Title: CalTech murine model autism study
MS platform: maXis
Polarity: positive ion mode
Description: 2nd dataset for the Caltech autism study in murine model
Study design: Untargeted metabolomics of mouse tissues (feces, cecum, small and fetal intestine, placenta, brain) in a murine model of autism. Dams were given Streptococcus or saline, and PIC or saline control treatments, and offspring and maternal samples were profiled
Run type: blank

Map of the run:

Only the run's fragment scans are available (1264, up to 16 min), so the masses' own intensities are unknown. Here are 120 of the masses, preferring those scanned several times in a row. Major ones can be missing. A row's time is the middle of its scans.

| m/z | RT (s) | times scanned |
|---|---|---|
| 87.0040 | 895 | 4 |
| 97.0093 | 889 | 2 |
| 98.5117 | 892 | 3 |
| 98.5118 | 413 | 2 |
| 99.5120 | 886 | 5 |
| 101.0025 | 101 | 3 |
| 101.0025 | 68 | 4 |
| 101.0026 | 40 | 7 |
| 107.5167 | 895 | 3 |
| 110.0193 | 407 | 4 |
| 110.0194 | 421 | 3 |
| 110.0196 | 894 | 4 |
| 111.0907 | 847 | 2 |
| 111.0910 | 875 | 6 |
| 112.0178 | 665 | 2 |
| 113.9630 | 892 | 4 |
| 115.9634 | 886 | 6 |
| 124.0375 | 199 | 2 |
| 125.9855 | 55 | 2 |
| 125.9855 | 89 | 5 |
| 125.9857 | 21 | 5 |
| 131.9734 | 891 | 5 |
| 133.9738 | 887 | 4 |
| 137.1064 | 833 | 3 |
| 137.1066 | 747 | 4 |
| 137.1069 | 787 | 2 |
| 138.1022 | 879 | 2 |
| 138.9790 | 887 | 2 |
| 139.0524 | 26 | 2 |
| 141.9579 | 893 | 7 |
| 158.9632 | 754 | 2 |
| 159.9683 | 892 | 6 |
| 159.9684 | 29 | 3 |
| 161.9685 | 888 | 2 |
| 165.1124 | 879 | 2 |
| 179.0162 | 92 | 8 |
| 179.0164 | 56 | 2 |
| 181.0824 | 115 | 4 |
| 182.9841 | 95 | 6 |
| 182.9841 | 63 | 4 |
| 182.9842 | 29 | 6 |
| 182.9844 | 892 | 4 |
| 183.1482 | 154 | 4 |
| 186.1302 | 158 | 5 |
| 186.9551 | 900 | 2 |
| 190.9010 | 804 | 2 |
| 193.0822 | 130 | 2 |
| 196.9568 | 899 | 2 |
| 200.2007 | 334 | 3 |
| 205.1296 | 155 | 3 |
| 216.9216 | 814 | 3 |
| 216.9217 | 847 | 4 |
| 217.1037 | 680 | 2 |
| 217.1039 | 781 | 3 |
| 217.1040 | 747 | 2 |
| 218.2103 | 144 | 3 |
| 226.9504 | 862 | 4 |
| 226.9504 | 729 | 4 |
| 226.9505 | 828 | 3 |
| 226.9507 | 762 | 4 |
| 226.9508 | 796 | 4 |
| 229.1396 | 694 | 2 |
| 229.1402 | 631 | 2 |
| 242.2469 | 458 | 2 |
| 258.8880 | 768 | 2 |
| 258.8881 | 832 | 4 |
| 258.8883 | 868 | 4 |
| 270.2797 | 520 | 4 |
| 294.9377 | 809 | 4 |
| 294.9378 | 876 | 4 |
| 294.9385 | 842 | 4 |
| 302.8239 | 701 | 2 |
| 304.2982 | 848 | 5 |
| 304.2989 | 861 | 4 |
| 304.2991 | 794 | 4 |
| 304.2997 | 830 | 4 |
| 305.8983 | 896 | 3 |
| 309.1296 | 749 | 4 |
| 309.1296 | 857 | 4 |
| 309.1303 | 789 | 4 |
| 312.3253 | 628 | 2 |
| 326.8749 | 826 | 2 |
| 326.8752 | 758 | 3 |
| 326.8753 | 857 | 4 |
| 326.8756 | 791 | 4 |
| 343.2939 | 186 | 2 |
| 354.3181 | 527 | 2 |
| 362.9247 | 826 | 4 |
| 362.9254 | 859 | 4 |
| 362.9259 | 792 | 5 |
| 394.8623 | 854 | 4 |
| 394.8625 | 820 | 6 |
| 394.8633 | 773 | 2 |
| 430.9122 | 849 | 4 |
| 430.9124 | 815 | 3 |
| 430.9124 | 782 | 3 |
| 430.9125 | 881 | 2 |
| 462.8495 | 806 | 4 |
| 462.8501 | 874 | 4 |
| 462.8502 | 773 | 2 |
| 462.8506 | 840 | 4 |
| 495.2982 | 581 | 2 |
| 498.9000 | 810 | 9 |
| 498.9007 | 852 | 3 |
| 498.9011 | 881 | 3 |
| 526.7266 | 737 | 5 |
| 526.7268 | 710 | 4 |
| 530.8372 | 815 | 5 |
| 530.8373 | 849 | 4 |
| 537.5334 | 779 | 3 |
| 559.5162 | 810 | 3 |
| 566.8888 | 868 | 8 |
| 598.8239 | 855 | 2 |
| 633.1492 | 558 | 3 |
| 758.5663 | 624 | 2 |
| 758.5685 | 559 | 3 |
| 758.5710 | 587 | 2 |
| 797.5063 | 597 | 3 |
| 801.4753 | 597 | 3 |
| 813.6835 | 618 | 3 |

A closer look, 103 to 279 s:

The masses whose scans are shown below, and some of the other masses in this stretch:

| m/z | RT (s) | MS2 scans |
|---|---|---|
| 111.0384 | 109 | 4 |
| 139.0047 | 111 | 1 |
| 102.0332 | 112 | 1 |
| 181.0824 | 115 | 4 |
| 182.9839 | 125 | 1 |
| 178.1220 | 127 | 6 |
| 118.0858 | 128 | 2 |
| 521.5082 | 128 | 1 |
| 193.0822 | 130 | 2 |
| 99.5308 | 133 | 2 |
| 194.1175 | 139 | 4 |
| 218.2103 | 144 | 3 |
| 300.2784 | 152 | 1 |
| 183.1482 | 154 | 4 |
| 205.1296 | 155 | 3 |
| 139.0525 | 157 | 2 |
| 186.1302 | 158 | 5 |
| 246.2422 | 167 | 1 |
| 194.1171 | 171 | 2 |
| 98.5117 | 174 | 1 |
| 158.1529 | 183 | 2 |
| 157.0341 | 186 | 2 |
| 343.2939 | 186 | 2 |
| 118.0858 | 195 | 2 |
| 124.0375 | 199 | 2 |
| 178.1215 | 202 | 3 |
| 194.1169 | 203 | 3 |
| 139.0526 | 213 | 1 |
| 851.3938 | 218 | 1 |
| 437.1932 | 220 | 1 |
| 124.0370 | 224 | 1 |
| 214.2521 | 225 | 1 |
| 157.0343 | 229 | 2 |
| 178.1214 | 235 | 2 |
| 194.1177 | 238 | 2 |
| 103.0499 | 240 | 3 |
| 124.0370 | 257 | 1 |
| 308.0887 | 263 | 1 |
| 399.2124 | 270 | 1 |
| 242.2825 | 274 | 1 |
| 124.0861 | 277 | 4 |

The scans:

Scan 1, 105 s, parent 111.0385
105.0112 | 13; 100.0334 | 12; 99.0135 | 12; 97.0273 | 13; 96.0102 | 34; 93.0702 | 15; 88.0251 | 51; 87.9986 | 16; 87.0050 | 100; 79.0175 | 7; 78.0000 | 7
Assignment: No confident match or formula.

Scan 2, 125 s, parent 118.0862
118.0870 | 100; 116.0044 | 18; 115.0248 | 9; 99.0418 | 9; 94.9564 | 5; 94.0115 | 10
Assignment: Tentative composition C5H12NO2+.

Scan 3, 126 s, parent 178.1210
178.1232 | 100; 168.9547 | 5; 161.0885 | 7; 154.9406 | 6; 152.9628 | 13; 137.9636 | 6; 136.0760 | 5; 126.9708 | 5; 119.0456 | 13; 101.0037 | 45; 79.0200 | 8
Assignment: Tentative composition C11H16NO+. This scan alone may not settle the call.

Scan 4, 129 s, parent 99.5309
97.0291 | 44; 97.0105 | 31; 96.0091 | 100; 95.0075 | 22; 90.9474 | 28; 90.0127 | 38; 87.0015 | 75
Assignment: Unassigned.

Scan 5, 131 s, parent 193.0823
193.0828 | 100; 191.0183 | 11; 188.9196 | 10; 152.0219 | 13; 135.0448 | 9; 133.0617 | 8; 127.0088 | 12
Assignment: Tentative composition C9H14NaO3+. Another ion of the same compound would help confirm this.

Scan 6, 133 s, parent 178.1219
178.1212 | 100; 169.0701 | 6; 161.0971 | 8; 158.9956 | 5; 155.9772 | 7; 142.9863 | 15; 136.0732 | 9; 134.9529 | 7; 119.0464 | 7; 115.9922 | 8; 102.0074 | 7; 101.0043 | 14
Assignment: Tentative composition C11H16NO+. This scan alone may not settle the call.

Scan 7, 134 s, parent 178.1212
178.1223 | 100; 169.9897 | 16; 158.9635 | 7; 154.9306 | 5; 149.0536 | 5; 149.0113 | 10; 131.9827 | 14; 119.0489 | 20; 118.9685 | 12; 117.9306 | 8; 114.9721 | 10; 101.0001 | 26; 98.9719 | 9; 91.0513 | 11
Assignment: Tentative composition C11H16NO+. This scan alone may not settle the call.

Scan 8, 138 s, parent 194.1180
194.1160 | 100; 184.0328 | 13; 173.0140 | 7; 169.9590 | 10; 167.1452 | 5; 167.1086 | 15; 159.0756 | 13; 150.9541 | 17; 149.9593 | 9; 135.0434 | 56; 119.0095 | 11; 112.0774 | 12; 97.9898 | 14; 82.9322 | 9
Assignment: Tentative composition C11H16NO2+. This scan alone may not settle the call.

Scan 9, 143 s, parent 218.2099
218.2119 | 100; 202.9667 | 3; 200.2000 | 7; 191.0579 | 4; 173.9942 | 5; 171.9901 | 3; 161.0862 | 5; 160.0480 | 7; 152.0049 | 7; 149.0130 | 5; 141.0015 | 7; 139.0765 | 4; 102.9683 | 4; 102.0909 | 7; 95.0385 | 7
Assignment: Tentative composition C12H28NO2+. This scan alone may not settle the call.

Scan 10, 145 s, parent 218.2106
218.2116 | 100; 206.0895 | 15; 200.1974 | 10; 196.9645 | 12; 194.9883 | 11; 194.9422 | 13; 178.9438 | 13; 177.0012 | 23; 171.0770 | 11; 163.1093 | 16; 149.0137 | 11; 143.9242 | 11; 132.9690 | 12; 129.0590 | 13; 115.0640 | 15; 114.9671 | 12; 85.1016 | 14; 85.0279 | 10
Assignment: Tentative composition C12H28NO2+. This scan alone may not settle the call.

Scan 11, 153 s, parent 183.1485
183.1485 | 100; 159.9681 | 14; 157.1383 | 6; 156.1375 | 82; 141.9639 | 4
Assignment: Ion C10H19N2O+, likely [M+H]+ of C10H18N2O; structure open. This scan alone may not settle the call. Estimated probability 0.91.
Peak formulas, by exact mass: 183.1485: precursor | 156.1375: C9H18NO+

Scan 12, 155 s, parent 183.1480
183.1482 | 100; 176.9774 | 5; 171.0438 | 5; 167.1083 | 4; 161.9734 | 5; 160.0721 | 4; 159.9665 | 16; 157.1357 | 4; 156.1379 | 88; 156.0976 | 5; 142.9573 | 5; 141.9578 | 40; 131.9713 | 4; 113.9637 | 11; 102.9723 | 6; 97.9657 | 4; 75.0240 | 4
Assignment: Ion C10H19N2O+, likely [M+H]+ of C10H18N2O; structure open. This scan alone may not settle the call. Estimated probability 0.85.
Peak formulas, by exact mass: 183.1482: precursor | 156.1379: C9H18NO+

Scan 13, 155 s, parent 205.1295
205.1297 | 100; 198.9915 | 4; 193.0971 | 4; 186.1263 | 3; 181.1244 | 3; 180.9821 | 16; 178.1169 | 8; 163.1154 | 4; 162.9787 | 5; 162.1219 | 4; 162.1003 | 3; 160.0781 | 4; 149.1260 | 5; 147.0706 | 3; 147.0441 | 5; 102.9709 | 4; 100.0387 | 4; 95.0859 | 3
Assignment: Elutes with scan 11, and together they fit one molecule, C10H18N2O, as [M+H]+ there and [M+Na]+ here. The ion is then C10H18N2NaO+.

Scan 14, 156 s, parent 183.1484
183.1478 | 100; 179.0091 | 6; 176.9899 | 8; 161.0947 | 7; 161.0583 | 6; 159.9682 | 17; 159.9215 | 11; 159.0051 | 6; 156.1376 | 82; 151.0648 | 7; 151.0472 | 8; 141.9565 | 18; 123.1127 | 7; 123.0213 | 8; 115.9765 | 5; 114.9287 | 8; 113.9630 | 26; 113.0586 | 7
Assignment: Ion C10H19N2O+, likely [M+H]+ of C10H18N2O; structure open. This scan alone may not settle the call. Estimated probability 0.86.
Peak formulas, by exact mass: 183.1478: precursor | 156.1376: C9H18NO+

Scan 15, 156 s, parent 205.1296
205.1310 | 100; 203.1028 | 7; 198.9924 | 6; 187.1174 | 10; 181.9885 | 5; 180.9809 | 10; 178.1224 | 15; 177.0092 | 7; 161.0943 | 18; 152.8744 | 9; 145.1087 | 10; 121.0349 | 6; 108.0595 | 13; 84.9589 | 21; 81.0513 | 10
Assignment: Appears at about the same time as scan 11, and the two masses fit one molecule, C10H18N2O, as [M+H]+ there and [M+Na]+ here. The ion is then C10H18N2NaO+.

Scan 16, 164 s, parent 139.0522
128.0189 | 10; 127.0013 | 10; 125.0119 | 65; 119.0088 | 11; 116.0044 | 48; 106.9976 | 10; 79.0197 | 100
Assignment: Tentative composition C3H11N2O2S+. This scan alone may not settle the call. Much of the strong signal is not assigned to this ion.

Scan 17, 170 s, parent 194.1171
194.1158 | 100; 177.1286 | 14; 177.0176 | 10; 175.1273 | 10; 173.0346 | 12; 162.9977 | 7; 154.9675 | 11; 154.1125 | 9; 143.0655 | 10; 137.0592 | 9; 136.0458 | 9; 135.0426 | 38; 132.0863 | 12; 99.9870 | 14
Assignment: Tentative composition C11H16NO2+.

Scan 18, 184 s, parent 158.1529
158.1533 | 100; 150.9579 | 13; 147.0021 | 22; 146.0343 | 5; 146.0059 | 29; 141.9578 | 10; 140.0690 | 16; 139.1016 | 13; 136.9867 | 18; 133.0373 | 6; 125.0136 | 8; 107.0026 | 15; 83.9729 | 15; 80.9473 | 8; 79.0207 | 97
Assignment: Tentative composition C9H20NO+. This scan alone may not settle the call. Much of the strong signal is not assigned to this ion.

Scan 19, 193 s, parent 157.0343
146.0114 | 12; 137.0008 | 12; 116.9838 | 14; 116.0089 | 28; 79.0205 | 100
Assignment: Composition C4H13O2S2+; not identified further. This scan alone may not settle the call. Estimated probability 0.91.
Peak formulas, by exact mass: 79.0205: C2H7OS+

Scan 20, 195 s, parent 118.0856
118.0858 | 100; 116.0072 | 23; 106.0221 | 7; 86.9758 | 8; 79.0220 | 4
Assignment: Tentative composition C5H12NO2+. This scan alone may not settle the call.

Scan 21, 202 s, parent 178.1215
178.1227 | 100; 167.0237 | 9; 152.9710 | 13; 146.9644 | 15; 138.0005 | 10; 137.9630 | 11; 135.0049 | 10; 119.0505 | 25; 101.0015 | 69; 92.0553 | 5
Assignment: Tentative composition C11H16NO+. This scan alone may not settle the call.

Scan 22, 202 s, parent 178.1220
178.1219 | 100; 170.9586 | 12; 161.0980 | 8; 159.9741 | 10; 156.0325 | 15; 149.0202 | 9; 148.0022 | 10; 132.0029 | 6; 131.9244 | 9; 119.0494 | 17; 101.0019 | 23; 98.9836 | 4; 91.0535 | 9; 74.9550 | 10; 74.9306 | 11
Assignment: Tentative composition C11H16NO+. This scan alone may not settle the call.

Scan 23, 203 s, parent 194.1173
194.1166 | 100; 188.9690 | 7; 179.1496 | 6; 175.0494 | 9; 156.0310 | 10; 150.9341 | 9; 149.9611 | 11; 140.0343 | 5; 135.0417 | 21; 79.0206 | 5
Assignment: Tentative composition C11H16NO2+. This scan alone may not settle the call.

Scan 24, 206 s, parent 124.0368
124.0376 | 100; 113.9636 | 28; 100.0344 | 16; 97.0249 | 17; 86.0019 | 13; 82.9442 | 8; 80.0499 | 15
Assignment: Tentative composition C4H7NNaO2+. This scan alone may not settle the call.

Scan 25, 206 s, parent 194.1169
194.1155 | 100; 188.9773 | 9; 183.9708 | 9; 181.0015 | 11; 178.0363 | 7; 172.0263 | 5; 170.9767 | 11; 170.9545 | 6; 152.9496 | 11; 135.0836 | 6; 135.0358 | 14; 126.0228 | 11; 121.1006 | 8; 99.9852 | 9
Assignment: Tentative composition C11H16NO2+. This scan alone may not settle the call.

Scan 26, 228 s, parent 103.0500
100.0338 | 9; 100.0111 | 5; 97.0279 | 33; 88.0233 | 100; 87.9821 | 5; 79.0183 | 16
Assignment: Tentative composition C3H7N2O2+. This scan alone may not settle the call. Much of the strong signal is not assigned to this ion.

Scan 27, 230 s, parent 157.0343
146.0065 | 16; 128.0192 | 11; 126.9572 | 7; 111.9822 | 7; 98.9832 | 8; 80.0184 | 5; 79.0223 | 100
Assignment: Tentative composition C4H13O2S2+. This scan alone may not settle the call. Estimated probability 0.82.
Peak formulas, by exact mass: 79.0223: C2H7OS+

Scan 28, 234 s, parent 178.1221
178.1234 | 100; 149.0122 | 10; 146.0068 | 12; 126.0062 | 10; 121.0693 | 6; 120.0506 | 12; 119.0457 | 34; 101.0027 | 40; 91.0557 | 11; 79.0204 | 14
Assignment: Composition C11H16NO+; not identified further. This scan alone may not settle the call.

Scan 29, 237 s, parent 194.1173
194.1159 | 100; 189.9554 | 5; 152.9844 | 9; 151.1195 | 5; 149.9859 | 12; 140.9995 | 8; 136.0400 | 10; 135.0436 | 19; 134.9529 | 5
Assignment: Ion C11H16NO2+, likely [M+H]+ of C11H15NO2; structure open.

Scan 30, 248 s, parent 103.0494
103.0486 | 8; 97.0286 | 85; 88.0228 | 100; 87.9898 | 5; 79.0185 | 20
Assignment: Tentative composition C3H7N2O2+. This scan alone may not settle the call. Much of the strong signal is not assigned to this ion.

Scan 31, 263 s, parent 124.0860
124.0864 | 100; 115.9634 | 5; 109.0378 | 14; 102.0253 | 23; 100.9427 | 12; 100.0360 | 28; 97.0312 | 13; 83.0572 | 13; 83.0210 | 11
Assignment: Tentative composition C6H10N3+. This scan alone may not settle the call.

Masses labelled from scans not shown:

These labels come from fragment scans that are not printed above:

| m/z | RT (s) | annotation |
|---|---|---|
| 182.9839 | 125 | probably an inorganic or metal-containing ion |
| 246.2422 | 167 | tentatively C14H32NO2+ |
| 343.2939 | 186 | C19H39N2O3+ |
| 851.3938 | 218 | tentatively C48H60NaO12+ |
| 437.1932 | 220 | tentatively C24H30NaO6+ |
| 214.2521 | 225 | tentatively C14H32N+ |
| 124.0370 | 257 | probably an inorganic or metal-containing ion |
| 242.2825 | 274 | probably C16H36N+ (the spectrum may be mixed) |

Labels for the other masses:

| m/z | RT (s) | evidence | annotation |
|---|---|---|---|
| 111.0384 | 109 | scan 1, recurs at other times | no label (perhaps background, or a peak's tail) |
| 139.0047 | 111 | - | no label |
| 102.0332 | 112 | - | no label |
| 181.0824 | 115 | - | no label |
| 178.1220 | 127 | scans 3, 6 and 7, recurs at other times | tentatively C11H16NO+ (perhaps background, or a peak's tail) |
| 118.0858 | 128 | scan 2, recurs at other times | tentatively C5H12NO2+ (perhaps background, or a peak's tail) |
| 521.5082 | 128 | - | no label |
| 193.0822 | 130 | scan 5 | tentatively C9H14NaO3+ |
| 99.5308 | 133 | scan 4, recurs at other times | no label (perhaps background, or a peak's tail) |
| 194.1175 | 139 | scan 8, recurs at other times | tentatively C11H16NO2+ (perhaps background, or a peak's tail) |
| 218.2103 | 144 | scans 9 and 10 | tentatively C12H28NO2+ |
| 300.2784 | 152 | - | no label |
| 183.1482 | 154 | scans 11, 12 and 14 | probably C10H18N2O [M+H]+ |
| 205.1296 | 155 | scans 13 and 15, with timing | probably [M+Na]+ of the molecule that gives 183.1482 (C10H18N2O) |
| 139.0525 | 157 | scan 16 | tentatively C3H11N2O2S+ (the spectrum may be mixed) |
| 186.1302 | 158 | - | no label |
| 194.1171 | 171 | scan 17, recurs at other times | tentatively C11H16NO2+ (perhaps background, or a peak's tail) |
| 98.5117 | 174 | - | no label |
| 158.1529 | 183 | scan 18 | tentatively C9H20NO+ (the spectrum may be mixed) |
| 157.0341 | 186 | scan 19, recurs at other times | probably C4H13O2S2+ (perhaps background, or a peak's tail) |
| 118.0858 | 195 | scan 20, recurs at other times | tentatively C5H12NO2+ (perhaps background, or a peak's tail) |
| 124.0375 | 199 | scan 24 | tentatively C4H7NNaO2+ |
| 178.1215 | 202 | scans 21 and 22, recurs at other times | tentatively C11H16NO+ (perhaps background, or a peak's tail) |
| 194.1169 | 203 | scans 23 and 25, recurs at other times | tentatively C11H16NO2+ (perhaps background, or a peak's tail) |
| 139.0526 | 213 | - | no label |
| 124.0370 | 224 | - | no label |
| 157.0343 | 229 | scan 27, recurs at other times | tentatively C4H13O2S2+ (perhaps background, or a peak's tail) |
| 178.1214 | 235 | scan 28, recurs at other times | probably C11H16NO+ (perhaps background, or a peak's tail) |
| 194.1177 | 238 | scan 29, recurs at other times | probably C11H15NO2 [M+H]+ (perhaps background, or a peak's tail) |
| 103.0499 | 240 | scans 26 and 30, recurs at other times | tentatively C3H7N2O2+ (the spectrum may be mixed) (perhaps background, or a peak's tail) |
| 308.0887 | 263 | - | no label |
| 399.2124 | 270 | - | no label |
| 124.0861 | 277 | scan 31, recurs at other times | tentatively C6H10N3+ (perhaps background, or a peak's tail) |

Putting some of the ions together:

- At 154 s, 2 masses probably come from one molecule, C10H18N2O: 183.1482 [M+H]+ and 205.1296 [M+Na]+.